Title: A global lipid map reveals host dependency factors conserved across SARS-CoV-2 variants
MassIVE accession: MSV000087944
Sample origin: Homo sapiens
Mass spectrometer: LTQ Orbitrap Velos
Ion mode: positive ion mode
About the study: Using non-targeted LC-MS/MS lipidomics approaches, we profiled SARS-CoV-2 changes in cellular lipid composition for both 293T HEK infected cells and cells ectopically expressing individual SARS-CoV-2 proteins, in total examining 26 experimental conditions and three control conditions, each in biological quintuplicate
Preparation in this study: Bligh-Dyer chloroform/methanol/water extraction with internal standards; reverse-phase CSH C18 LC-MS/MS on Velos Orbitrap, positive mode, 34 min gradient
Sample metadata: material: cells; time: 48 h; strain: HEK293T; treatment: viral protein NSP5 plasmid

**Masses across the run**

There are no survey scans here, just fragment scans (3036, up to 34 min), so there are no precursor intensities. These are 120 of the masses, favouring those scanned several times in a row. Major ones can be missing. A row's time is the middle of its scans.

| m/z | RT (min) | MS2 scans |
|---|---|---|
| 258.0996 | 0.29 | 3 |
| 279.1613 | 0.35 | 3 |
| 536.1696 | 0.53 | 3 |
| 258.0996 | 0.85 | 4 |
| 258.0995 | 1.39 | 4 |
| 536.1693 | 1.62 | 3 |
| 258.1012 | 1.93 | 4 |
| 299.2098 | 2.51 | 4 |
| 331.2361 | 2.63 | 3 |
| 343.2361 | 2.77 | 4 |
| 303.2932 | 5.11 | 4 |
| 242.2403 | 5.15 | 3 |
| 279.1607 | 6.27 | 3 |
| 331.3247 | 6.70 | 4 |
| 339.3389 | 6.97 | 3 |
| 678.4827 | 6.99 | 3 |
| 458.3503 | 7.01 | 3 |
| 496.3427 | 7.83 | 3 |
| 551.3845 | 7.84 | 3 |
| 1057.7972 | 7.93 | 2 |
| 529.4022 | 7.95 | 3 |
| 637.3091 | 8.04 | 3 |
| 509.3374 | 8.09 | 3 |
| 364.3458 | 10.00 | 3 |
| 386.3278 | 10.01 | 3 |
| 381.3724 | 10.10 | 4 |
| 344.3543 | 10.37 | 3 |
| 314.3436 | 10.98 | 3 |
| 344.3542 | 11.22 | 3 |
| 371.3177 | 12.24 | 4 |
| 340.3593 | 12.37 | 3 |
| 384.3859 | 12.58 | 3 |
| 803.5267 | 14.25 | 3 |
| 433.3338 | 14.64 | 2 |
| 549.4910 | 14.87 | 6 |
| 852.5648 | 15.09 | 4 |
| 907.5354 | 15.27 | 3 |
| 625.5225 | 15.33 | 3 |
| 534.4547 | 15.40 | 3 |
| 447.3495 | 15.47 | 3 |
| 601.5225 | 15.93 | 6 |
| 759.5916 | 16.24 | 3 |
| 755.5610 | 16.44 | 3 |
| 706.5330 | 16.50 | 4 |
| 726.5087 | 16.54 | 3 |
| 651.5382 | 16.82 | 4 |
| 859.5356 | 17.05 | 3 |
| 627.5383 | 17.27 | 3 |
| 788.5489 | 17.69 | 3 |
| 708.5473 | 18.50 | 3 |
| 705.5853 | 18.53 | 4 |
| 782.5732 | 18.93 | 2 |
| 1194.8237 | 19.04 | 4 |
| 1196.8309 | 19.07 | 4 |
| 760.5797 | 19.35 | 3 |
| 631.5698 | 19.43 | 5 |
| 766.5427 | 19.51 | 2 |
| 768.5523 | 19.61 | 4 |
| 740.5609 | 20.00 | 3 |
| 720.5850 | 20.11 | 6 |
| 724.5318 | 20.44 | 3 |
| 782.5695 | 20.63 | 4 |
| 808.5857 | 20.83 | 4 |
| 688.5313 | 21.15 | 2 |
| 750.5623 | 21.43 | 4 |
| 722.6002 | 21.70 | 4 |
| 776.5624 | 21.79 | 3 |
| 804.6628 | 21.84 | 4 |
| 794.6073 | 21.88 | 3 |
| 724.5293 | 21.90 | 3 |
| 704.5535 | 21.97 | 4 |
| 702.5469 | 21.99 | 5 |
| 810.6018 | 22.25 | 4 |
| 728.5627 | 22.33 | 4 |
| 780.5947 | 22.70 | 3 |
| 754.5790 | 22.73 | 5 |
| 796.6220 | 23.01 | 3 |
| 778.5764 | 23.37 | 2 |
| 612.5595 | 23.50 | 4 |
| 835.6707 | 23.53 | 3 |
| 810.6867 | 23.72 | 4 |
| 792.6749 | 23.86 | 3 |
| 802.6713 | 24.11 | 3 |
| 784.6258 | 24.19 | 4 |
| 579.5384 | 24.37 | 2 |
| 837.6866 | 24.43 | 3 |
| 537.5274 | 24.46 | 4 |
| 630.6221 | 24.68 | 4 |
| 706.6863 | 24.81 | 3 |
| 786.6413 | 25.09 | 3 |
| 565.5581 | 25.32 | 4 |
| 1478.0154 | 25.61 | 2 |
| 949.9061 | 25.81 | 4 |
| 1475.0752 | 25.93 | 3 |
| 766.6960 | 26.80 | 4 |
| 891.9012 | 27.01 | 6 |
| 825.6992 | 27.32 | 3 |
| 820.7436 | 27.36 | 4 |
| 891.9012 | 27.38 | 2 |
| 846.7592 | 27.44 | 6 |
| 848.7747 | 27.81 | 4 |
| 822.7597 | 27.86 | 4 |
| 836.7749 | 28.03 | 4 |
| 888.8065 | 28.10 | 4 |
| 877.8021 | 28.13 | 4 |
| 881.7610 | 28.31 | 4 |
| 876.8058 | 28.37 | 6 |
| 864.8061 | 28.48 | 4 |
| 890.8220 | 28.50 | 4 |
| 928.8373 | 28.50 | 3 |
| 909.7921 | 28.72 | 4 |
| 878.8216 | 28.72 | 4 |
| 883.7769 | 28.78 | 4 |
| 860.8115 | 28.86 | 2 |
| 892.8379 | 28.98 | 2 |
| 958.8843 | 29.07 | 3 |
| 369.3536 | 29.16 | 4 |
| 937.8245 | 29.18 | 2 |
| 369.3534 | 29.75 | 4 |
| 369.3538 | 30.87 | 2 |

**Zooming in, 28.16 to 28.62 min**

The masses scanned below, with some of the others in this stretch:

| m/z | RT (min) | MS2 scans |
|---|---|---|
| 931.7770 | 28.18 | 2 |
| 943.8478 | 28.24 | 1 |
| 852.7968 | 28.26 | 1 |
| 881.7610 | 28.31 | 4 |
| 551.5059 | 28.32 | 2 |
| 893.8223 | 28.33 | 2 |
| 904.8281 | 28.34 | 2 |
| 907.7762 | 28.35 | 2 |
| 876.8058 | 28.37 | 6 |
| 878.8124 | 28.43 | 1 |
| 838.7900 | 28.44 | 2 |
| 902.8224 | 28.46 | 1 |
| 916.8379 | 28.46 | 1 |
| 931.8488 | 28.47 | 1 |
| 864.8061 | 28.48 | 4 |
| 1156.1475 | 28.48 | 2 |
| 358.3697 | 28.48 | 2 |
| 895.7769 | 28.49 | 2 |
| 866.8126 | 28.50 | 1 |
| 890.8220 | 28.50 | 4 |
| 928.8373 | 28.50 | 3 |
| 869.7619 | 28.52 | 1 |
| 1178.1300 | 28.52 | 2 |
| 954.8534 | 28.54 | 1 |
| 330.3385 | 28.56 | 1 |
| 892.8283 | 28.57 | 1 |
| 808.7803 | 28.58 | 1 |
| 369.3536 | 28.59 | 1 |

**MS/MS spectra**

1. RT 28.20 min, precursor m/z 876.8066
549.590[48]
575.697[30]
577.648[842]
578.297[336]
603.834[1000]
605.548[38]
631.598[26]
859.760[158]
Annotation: Best ion formula, uncertain: C55H106NO6+. This scan alone may not settle the call. Much of the strong signal is not assigned to this ion.

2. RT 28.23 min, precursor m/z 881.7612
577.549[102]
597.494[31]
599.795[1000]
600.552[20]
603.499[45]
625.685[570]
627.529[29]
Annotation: The ion is C55H102NaO6+. This scan alone may not settle the call.

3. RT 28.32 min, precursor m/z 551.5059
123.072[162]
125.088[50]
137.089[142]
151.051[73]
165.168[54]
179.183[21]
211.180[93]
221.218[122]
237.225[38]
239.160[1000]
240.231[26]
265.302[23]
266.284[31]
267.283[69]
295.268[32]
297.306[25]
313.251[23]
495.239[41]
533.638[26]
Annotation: The ion is C35H67O4+. This scan alone may not settle the call. Much of the strong signal is not assigned to this ion.

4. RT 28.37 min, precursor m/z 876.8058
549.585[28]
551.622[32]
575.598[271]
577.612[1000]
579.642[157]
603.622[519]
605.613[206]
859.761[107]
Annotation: The ion is C55H106NO6+. This scan alone may not settle the call.

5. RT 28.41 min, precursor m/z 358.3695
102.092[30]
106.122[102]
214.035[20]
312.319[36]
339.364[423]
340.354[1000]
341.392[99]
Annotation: Best ion formula, uncertain: C22H48NO2+. This scan alone may not settle the call.

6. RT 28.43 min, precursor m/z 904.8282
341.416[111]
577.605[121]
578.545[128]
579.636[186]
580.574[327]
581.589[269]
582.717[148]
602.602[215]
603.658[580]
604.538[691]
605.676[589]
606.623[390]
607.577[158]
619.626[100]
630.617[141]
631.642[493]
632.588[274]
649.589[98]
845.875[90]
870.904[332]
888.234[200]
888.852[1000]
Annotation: The ion is C57H108NO6+. The selected precursor is its M+2 isotope peak.

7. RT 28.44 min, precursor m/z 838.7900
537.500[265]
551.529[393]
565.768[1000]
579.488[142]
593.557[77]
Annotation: Best ion formula, uncertain: C52H104NO6+.

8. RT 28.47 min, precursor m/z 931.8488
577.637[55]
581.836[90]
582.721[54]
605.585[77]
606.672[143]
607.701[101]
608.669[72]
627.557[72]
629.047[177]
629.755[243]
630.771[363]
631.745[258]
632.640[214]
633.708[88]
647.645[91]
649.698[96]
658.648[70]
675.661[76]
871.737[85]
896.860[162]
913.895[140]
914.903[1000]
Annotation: Best ion formula, uncertain: C58H111N2O6+. Another ion of the same compound would help confirm this.

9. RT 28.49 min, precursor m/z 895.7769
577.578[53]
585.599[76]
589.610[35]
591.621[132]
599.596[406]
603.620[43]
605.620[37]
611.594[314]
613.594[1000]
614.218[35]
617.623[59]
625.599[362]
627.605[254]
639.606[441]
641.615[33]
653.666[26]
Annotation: The ion is C56H104NaO6+. This scan alone may not settle the call.

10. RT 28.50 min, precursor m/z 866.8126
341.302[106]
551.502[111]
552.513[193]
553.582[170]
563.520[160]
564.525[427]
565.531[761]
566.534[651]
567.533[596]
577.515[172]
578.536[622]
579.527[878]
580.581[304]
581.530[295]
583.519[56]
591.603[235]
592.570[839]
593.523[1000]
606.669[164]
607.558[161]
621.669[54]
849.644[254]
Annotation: The ion is C54H106NO6+. The selected precursor is its M+2 isotope peak.

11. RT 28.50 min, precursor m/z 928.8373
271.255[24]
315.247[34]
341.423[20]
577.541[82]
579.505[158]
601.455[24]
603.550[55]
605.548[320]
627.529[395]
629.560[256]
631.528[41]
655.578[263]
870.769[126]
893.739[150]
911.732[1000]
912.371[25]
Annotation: The ion is C59H110NO6+.

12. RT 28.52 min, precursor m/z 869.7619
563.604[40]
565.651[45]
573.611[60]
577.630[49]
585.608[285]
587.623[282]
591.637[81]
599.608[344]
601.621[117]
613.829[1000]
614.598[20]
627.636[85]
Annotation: The ion is C54H102NaO6+. This scan alone may not settle the call.

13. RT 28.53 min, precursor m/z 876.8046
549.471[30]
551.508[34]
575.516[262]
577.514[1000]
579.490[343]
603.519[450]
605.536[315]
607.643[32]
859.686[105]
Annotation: Best ion formula, uncertain: C55H106NO6+.

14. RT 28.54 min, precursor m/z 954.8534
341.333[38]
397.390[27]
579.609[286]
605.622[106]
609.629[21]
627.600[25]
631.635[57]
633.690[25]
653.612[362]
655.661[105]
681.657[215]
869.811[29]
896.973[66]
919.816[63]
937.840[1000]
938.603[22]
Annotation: The ion is C61H112NO6+.

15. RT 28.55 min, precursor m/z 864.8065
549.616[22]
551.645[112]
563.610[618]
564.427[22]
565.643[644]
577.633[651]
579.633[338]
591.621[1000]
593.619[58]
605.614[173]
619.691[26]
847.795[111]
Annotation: Best ion formula, uncertain: C54H106NO6+. This scan alone may not settle the call.

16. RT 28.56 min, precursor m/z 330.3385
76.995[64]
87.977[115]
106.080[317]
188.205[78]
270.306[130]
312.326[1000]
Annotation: Best ion formula, uncertain: C20H44NO2+.

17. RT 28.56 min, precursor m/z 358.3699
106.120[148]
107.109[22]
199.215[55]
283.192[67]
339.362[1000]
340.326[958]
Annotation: Best ion formula, uncertain: C22H48NO2+.

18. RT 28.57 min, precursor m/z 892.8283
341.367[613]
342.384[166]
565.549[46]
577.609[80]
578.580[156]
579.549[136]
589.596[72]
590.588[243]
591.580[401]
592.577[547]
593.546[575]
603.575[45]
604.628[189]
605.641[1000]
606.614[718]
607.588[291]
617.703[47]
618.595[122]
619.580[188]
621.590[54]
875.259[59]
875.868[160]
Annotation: Best ion formula, uncertain: C56H108NO6+. The selected precursor is its M+2 isotope peak.

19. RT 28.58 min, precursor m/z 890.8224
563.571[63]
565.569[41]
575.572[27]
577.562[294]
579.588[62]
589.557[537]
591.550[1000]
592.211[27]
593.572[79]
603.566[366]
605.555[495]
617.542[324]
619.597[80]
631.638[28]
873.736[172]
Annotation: The ion is C56H108NO6+.

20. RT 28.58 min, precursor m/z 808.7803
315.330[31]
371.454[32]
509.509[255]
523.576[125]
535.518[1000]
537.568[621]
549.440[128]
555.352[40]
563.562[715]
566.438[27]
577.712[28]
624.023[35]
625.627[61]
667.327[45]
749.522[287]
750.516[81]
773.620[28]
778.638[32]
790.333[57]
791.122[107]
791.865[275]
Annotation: Best ion formula, uncertain: C51H102NO5+. This scan alone may not settle the call.

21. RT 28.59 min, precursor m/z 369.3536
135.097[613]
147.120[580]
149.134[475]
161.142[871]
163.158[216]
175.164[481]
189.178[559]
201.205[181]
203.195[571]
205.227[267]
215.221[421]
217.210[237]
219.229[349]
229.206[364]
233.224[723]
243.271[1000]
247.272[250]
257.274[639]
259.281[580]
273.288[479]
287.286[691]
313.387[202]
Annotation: Best ion formula, uncertain: C27H45+. This scan alone may not settle the call. Much of the strong signal is not assigned to this ion.

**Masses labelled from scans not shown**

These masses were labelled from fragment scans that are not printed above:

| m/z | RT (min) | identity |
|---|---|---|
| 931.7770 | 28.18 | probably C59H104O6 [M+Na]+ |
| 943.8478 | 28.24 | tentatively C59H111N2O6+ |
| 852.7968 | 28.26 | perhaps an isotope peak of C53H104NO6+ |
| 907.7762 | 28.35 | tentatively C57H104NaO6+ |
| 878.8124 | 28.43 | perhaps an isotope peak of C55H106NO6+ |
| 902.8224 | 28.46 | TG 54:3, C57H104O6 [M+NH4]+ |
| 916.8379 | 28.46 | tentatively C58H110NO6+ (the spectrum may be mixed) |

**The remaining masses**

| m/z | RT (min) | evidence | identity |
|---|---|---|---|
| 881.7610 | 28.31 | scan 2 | probably C55H102NaO6+ |
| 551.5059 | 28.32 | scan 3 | probably C35H67O4+ (the spectrum may be mixed) |
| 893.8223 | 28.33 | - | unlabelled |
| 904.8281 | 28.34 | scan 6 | perhaps an isotope peak of C57H108NO6+ |
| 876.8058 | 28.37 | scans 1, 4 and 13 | tentatively C55H106NO6+ (the spectrum may be mixed) |
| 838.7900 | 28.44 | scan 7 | tentatively C52H104NO6+ |
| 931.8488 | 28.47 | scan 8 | tentatively C58H111N2O6+ |
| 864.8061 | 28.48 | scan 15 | tentatively C54H106NO6+ |
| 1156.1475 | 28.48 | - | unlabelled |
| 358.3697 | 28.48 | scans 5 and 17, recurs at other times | tentatively C22H48NO2+ (perhaps background, or a peak's tail) |
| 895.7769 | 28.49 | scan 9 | probably C56H104NaO6+ |
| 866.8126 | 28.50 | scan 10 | perhaps an isotope peak of C54H106NO6+ |
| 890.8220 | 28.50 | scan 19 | probably C56H108NO6+ |
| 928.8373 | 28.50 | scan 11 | probably C59H110NO6+ |
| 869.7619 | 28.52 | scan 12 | probably C54H102NaO6+ |
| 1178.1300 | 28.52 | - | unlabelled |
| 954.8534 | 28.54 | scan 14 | probably C61H112NO6+ |
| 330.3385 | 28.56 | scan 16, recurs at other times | tentatively C20H44NO2+ (perhaps background, or a peak's tail) |
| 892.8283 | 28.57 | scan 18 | perhaps an isotope peak of C56H108NO6+ |
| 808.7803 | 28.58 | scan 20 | tentatively C51H102NO5+ |
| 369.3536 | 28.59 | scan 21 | tentatively C27H45+ (the spectrum may be mixed) |